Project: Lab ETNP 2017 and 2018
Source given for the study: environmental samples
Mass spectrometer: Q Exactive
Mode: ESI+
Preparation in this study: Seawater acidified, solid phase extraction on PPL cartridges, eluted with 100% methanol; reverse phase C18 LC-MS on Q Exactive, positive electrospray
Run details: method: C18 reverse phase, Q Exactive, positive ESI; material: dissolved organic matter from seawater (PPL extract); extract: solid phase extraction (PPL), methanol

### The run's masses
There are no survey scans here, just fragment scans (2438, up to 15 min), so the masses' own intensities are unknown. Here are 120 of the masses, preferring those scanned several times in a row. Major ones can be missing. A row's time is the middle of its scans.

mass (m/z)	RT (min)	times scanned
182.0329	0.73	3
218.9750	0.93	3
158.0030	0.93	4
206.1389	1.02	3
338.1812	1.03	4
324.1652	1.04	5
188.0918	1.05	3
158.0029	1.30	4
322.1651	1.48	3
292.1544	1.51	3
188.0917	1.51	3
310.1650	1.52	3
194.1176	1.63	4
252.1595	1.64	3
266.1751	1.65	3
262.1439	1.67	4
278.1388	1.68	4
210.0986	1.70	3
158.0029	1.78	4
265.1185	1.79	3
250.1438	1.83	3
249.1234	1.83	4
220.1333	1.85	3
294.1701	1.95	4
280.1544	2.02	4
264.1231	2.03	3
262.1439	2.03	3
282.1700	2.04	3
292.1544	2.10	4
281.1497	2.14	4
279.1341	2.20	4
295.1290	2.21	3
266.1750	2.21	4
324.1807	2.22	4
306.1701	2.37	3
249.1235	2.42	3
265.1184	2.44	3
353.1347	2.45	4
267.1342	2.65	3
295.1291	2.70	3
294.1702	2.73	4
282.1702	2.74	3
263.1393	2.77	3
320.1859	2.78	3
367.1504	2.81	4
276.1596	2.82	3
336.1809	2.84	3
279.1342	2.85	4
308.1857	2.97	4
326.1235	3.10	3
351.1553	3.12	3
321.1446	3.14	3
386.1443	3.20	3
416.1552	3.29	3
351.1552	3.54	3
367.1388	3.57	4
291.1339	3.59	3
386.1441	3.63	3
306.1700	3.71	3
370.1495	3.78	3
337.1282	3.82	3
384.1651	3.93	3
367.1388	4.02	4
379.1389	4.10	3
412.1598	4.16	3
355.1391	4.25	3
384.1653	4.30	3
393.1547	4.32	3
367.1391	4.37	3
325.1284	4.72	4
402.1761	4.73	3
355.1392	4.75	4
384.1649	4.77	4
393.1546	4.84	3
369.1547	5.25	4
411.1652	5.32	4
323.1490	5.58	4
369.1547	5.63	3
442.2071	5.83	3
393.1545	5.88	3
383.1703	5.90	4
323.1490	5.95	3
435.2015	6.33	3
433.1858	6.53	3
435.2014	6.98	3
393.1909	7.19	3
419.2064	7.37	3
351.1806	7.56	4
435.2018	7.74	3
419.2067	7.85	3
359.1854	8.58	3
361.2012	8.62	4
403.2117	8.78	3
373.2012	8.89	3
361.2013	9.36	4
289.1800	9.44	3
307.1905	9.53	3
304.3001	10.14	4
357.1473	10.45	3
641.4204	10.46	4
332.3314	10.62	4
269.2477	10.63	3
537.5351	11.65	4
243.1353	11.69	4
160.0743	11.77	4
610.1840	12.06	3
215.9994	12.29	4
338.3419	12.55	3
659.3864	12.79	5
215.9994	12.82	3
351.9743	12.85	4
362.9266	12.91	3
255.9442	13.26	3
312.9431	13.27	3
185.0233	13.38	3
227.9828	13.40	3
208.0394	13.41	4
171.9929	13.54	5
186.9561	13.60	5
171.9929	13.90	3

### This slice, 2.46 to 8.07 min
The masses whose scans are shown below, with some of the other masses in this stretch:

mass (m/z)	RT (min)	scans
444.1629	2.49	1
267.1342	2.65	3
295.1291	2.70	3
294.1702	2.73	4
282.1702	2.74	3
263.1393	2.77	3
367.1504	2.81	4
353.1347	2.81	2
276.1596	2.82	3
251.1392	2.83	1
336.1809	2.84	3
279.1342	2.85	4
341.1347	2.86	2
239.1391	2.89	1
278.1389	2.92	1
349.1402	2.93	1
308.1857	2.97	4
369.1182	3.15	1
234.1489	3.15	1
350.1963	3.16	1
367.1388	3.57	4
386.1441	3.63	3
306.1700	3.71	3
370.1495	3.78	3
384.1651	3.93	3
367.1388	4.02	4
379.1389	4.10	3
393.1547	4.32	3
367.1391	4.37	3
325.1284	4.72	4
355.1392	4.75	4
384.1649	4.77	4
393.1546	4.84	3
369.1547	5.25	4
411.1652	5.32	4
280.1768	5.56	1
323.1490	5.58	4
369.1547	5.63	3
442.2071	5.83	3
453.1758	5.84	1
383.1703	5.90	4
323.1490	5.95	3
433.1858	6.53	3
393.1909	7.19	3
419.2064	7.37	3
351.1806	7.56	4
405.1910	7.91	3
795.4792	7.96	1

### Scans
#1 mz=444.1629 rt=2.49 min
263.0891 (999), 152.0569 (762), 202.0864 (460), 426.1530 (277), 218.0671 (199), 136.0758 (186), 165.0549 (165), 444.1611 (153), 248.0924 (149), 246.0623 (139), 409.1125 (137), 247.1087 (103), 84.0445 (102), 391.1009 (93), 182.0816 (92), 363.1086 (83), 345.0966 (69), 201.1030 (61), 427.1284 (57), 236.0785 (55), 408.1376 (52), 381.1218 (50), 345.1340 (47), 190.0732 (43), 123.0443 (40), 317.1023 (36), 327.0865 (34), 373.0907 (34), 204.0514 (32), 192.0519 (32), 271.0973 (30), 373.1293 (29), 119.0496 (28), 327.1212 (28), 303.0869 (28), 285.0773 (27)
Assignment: Ion C19H22N7O6+, likely [M+H]+ of C19H21N7O6; structure open. Class: Carboxylic acids and derivatives.
Peak formulas, by exact mass: 444.1611 precursor; 426.1530 C19H20N7O5+; 263.0891 C10H11N6O3+; 247.1087 C13H15N2O3+; 246.0623 C10H8N5O3+; 236.0785 C9H10N5O3+; 202.0864 C12H12NO2+; 201.1030 C12H13N2O+; 190.0732 C8H8N5O+; 182.0816 C9H12NO3+; 165.0549 C9H9O3+; 152.0569 C5H6N5O+; 136.0758 C8H10NO+; 123.0443 C7H7O2+; 84.0445 C4H6NO+

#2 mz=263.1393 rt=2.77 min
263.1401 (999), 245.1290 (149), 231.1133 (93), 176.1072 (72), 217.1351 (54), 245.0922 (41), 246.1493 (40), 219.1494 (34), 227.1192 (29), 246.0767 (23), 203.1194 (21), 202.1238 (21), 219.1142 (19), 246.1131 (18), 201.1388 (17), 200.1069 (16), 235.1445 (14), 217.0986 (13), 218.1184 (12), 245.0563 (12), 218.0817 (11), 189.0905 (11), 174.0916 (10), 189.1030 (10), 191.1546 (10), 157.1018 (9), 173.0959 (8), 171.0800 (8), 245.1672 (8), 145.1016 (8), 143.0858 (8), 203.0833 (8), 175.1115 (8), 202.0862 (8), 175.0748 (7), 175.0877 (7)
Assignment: Best ion formula, uncertain: C14H19N2O3+.
Peak formulas, by exact mass: 263.1401 precursor; 246.1131 C14H16NO3+; 245.1290 C14H17N2O2+; 235.1445 C13H19N2O2+; 231.1133 C13H15N2O2+; 219.1494 C13H19N2O+; 218.1184 C13H16NO2+; 218.0817 C12H12NO3+; 202.1238 C13H16NO+; 202.0862 C12H12NO2+; 201.1388 C13H17N2+; 200.1069 C13H14NO+; 191.1546 C12H19N2+; 189.1030 C11H13N2O+; 189.0905 C12H13O2+; 176.1072 C11H14NO+; 175.1115 C12H15O+; 175.0877 C10H11N2O+; 175.0748 C11H11O2+; 174.0916 C11H12NO+; 173.0959 C12H13O+; 171.0800 C12H11O+; 157.1018 C12H13+; 145.1016 C11H13+; 143.0858 C11H11+

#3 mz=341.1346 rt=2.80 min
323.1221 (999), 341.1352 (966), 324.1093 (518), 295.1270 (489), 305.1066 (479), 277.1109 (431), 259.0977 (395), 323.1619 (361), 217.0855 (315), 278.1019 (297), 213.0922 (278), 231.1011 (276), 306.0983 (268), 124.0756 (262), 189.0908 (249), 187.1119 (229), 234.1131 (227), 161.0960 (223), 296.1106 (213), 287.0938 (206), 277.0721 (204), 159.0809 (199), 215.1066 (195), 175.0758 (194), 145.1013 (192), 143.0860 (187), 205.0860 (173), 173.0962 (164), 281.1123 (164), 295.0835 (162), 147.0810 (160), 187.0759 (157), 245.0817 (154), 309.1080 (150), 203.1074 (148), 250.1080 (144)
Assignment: The ion is C15H21N2O7+.
Peak formulas, by exact mass: 341.1352 precursor; 309.1080 C14H17N2O6+; 306.0983 C15H16NO6+; 278.1019 C14H16NO5+; 250.1080 C13H16NO4+; 245.0817 C14H13O4+; 234.1131 C13H16NO3+; 231.1011 C14H15O3+; 217.0855 C13H13O3+; 215.1066 C14H15O2+; 213.0922 C14H13O2+; 205.0860 C12H13O3+; 203.1074 C13H15O2+; 189.0908 C12H13O2+; 187.1119 C13H15O+; 187.0759 C12H11O2+; 175.0758 C11H11O2+; 173.0962 C12H13O+; 161.0960 C11H13O+; 159.0809 C11H11O+; 147.0810 C10H11O+; 145.1013 C11H13+; 143.0860 C11H11+; 124.0756 C7H10NO+

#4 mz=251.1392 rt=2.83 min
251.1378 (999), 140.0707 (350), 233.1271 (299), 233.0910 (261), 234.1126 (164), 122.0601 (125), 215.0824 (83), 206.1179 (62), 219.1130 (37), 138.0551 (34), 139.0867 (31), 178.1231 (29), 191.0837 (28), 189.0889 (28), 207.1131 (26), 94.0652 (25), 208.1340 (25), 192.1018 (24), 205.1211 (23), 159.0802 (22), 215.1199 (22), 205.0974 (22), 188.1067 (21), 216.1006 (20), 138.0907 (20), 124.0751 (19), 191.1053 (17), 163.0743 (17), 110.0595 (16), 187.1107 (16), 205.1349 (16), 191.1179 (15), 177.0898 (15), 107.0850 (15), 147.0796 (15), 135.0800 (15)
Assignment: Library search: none. No formula scored well. Mass differences fit NH3 to 234.1126, CH4O to 219.1130, CH3NO to 206.1179. By mass alone: 159.0802 C11H11O+, 140.0707 C7H10NO2+, 139.0867 C7H11N2O+, 138.0551 C7H8NO2+, 122.0601 C7H8NO+, 94.0652 C6H8N+.

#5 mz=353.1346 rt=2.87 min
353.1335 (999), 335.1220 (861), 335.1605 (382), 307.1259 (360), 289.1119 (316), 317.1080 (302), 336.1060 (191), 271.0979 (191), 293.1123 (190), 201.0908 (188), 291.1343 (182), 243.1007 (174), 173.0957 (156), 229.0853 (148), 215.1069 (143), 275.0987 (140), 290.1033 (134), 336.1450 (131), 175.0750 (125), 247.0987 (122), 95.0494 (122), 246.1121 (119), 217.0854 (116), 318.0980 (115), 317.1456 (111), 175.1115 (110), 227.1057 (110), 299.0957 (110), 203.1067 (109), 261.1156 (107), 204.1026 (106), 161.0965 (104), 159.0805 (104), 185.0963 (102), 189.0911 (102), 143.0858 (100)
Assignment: Best ion formula, uncertain: C16H21N2O7+.

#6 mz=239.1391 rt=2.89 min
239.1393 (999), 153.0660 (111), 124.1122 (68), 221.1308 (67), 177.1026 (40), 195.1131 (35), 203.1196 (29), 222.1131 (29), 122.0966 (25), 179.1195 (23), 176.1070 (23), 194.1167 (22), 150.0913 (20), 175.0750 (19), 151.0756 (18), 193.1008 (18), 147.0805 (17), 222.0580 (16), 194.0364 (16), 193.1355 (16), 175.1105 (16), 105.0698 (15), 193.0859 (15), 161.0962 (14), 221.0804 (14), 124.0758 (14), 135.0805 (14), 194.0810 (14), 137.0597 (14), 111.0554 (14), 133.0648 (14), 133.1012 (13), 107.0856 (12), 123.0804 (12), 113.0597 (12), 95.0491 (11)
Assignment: Ion C12H19N2O3+, likely [M+H]+ of C12H18N2O3; structure open.
Peak formulas, by exact mass: 239.1393 precursor; 222.1131 C12H16NO3+; 195.1131 C10H15N2O2+; 194.0810 C10H12NO3+; 193.0859 C11H13O3+; 177.1026 C10H13N2O+; 176.1070 C11H14NO+; 175.0750 C11H11O2+; 161.0962 C11H13O+; 153.0660 C7H9N2O2+; 151.0756 C9H11O2+; 150.0913 C9H12NO+; 147.0805 C10H11O+; 137.0597 C8H9O2+; 135.0805 C9H11O+; 133.1012 C10H13+; 133.0648 C9H9O+; 124.1122 C8H14N+; 124.0758 C7H10NO+; 123.0804 C8H11O+; 122.0966 C8H12N+; 113.0597 C6H9O2+; 111.0554 C5H7N2O+; 107.0856 C8H11+; 105.0698 C8H9+; 95.0491 C6H7O+

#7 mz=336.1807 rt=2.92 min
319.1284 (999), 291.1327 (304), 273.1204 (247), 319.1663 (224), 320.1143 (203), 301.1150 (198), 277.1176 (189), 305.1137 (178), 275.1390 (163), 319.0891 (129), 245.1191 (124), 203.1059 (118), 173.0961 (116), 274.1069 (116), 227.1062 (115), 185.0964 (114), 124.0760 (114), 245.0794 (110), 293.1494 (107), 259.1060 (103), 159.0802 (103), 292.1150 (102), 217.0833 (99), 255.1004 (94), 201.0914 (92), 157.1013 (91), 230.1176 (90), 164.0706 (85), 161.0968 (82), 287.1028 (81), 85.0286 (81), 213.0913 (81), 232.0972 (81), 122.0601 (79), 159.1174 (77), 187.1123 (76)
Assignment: Best ion formula, uncertain: C18H26NO5+. A better scan would help confirm this. Some main peaks are unassigned, so the spectrum may be mixed.

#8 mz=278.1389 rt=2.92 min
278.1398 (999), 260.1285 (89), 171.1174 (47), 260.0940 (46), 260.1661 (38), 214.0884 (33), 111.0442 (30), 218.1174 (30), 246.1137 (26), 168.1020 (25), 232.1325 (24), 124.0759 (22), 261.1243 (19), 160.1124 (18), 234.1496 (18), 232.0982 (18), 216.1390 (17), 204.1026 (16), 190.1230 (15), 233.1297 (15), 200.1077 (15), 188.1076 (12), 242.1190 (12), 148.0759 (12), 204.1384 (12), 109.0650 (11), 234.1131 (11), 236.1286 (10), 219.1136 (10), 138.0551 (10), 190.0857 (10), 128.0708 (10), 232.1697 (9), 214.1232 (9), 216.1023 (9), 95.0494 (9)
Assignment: Best ion formula, uncertain: C15H20NO4+.
Peak formulas, by exact mass: 278.1398 precursor; 260.1285 C15H18NO3+; 246.1137 C14H16NO3+; 236.1286 C13H18NO3+; 234.1496 C14H20NO2+; 234.1131 C13H16NO3+; 232.1325 C14H18NO2+; 218.1174 C13H16NO2+; 216.1390 C14H18NO+; 216.1023 C13H14NO2+; 214.1232 C14H16NO+; 204.1384 C13H18NO+; 204.1026 C12H14NO2+; 200.1077 C13H14NO+; 190.1230 C12H16NO+; 190.0857 C11H12NO2+; 188.1076 C12H14NO+; 171.1174 C13H15+; 168.1020 C9H14NO2+; 160.1124 C11H14N+; 148.0759 C9H10NO+; 138.0551 C7H8NO2+; 128.0708 C6H10NO2+; 124.0759 C7H10NO+; 111.0442 C6H7O2+; 109.0650 C7H9O+; 95.0494 C6H7O+

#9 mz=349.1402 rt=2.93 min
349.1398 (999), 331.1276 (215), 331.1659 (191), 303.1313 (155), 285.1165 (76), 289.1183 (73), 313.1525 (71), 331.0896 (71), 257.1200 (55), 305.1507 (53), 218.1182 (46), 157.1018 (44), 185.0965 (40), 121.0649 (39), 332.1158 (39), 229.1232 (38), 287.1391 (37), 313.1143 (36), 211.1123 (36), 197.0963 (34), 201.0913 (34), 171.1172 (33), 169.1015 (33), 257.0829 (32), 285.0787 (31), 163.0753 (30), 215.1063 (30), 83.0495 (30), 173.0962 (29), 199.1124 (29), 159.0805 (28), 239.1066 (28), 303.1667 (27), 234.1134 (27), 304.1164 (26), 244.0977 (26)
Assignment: Best ion formula, uncertain: C17H21N2O6+. A better scan would help confirm this.

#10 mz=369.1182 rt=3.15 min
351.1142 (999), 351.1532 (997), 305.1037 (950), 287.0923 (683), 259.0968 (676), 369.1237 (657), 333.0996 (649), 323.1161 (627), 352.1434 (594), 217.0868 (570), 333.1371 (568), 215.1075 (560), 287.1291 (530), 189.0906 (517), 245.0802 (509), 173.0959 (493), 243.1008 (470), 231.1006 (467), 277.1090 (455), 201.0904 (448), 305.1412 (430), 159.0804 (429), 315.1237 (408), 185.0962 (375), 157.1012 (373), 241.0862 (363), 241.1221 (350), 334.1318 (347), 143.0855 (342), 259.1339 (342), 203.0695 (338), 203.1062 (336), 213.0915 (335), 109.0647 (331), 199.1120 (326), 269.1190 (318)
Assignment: Best ion formula, uncertain: C17H21O9+.
Peak formulas, by exact mass: 287.0923 C16H15O5+; 259.0968 C15H15O4+; 245.0802 C14H13O4+; 241.0862 C15H13O3+; 217.0868 C13H13O3+; 215.1075 C14H15O2+; 213.0915 C14H13O2+; 203.1062 C13H15O2+; 203.0695 C12H11O3+; 201.0904 C13H13O2+; 199.1120 C14H15O+; 189.0906 C12H13O2+; 185.0962 C13H13O+; 173.0959 C12H13O+; 159.0804 C11H11O+; 157.1012 C12H13+; 143.0855 C11H11+; 109.0647 C7H9O+

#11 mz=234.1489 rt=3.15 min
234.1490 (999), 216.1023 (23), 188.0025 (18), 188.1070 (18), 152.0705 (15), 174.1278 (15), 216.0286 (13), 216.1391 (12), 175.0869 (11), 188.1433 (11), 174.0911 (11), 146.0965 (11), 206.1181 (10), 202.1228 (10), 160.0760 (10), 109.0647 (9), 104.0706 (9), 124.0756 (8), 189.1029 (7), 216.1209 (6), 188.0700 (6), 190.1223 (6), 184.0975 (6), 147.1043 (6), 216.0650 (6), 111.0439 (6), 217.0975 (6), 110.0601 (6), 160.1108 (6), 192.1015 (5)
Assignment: The ion is C14H20NO2+.
Peak formulas, by exact mass: 234.1490 precursor; 216.1391 C14H18NO+; 206.1181 C12H16NO2+; 202.1228 C13H16NO+; 192.1015 C11H14NO2+; 190.1223 C12H16NO+; 188.1433 C13H18N+; 188.1070 C12H14NO+; 174.1278 C12H16N+; 174.0911 C11H12NO+; 160.0760 C10H10NO+; 152.0705 C8H10NO2+; 147.1043 C10H13N+•; 146.0965 C10H12N+; 124.0756 C7H10NO+; 111.0439 C6H7O2+; 110.0601 C6H8NO+; 109.0647 C7H9O+; 104.0706 C4H10NO2+

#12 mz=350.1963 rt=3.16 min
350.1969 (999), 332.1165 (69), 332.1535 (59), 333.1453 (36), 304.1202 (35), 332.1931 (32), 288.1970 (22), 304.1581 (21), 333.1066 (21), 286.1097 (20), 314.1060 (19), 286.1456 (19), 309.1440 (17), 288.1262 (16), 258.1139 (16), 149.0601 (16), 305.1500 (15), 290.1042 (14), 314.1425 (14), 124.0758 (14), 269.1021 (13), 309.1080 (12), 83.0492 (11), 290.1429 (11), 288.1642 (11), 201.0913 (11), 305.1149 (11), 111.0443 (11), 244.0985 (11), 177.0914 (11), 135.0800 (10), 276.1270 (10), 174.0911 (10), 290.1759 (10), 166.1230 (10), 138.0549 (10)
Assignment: Best ion formula, uncertain: C19H28NO5+. A better scan would help confirm this.

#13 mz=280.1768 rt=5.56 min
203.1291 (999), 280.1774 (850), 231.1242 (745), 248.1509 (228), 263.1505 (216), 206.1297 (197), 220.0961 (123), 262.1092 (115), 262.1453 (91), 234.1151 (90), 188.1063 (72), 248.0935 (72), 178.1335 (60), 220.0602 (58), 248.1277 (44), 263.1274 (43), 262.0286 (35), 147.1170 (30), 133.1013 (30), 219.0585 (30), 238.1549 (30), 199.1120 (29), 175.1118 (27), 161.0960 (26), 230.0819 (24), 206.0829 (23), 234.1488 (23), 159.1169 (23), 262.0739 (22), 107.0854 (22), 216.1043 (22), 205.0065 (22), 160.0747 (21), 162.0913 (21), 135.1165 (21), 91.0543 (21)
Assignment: Ion C13H22N5O2+, likely [M+H]+ of C13H21N5O2; structure open.
Peak formulas, by exact mass: 280.1774 precursor; 263.1505 C13H19N4O2+; 248.1509 C12H18N5O+; 231.1242 C12H15N4O+; 220.0961 C10H12N4O2+•; 206.1297 C11H16N3O+; 203.1291 C11H15N4+; 178.1335 C10H16N3+

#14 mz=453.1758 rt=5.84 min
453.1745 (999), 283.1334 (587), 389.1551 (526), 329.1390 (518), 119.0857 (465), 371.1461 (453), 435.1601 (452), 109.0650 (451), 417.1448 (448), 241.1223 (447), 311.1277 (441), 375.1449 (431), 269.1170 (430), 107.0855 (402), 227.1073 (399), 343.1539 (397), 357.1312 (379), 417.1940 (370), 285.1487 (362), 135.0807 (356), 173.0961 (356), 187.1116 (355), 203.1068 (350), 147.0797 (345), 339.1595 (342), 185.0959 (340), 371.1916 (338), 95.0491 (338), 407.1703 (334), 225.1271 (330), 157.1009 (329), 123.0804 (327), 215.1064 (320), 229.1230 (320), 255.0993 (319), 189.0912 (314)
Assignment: The ion is C22H29O10+. Class: Prenol lipids.
Peak formulas, by exact mass: 453.1745 precursor; 407.1703 C21H27O8+; 375.1449 C20H23O7+; 343.1539 C20H23O5+; 339.1595 C21H23O4+; 329.1390 C19H21O5+; 311.1277 C19H19O4+; 285.1487 C18H21O3+; 283.1334 C18H19O3+; 269.1170 C17H17O3+; 241.1223 C16H17O2+; 229.1230 C15H17O2+; 227.1073 C15H15O2+; 225.1271 C16H17O+; 215.1064 C14H15O2+; 203.1068 C13H15O2+; 189.0912 C12H13O2+; 187.1116 C13H15O+; 185.0959 C13H13O+; 173.0961 C12H13O+; 157.1009 C12H13+; 147.0797 C10H11O+; 135.0807 C9H11O+; 123.0804 C8H11O+; 119.0857 C9H11+; 109.0650 C7H9O+; 107.0855 C8H11+; 95.0491 C6H7O+
Structure candidates for C22H28O10 [M+H]+, most likely first: 0.10 CC(=O)OC1C(C)C2(O)C(O)C(=O)OC3CC4C(C)=CC(=O)C(O)C4(C)C4C1(O)OCC342; 0.90 something else

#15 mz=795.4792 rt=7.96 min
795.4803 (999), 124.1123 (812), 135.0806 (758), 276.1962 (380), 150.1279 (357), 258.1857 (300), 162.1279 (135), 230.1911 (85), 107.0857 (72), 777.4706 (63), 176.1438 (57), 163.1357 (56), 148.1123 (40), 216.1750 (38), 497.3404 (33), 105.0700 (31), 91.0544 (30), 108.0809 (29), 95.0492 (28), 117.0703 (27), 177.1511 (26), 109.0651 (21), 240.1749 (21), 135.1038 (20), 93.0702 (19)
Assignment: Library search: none. No formula scored well. By mass alone: 162.1279 C11H16N+, 150.1279 C10H16N+, 135.0806 C9H11O+, 124.1123 C8H14N+, 107.0857 C8H11+.

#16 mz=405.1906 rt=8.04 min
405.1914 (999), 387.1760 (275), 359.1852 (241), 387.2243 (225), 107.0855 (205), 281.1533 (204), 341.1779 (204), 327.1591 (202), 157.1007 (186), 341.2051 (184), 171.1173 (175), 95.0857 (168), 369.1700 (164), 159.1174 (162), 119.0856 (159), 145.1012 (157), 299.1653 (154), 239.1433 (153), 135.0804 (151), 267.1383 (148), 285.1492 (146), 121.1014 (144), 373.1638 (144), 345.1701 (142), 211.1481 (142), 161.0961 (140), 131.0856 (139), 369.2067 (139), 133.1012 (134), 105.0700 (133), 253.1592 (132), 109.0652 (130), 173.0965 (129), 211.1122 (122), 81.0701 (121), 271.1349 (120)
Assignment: Ion C22H29O7+, likely [M+H]+ of C22H28O7; structure open.
Peak formulas, by exact mass: 405.1914 precursor; 373.1638 C21H25O6+; 369.1700 C22H25O5+; 359.1852 C21H27O5+; 345.1701 C20H25O5+; 327.1591 C20H23O4+; 299.1653 C19H23O3+; 285.1492 C18H21O3+; 281.1533 C19H21O2+; 267.1383 C18H19O2+; 253.1592 C18H21O+; 239.1433 C17H19O+; 211.1481 C16H19+; 211.1122 C15H15O+; 173.0965 C12H13O+; 171.1173 C13H15+; 161.0961 C11H13O+; 159.1174 C12H15+; 157.1007 C12H13+; 145.1012 C11H13+; 135.0804 C9H11O+; 133.1012 C10H13+; 131.0856 C10H11+; 121.1014 C9H13+; 119.0856 C9H11+; 109.0652 C7H9O+; 107.0855 C8H11+; 105.0700 C8H9+; 95.0857 C7H11+; 81.0701 C6H9+

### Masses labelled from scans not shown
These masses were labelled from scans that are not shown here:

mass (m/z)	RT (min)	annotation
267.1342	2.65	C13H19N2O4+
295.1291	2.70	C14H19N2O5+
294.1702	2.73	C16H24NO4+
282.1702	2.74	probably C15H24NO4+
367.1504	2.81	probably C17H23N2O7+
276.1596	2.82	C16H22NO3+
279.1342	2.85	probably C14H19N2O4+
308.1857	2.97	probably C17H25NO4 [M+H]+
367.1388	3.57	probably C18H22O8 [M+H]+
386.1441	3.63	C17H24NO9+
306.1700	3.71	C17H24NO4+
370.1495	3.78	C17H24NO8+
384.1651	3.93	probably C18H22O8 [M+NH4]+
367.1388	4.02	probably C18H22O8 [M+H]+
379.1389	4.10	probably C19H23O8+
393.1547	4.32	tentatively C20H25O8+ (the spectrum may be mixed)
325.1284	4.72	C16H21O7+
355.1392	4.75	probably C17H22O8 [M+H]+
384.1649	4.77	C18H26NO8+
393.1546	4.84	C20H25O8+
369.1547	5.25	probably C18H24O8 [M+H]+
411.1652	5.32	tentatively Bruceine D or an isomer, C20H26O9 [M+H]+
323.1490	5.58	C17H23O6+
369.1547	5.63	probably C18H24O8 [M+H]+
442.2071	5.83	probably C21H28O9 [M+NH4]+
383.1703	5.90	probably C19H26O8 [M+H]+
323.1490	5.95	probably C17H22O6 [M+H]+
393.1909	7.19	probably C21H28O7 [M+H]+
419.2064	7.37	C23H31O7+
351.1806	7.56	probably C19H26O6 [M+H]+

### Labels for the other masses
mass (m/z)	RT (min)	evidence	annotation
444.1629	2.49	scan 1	probably C19H21N7O6 [M+H]+
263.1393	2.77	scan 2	tentatively C14H19N2O3+
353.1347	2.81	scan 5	tentatively C16H21N2O7+
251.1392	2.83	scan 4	no label
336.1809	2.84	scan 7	tentatively C18H26NO5+ (the spectrum may be mixed)
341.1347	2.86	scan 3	C15H21N2O7+
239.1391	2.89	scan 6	probably C12H18N2O3 [M+H]+
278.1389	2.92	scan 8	tentatively C15H20NO4+
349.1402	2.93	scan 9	tentatively C17H21N2O6+
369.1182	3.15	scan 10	tentatively C17H21O9+
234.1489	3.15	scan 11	C14H20NO2+
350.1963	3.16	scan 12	tentatively C19H28NO5+
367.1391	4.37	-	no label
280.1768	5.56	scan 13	probably C13H21N5O2 [M+H]+
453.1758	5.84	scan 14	C22H29O10+
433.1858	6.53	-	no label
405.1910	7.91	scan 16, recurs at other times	probably C22H28O7 [M+H]+ (perhaps background, or a peak's tail)
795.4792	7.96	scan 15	no label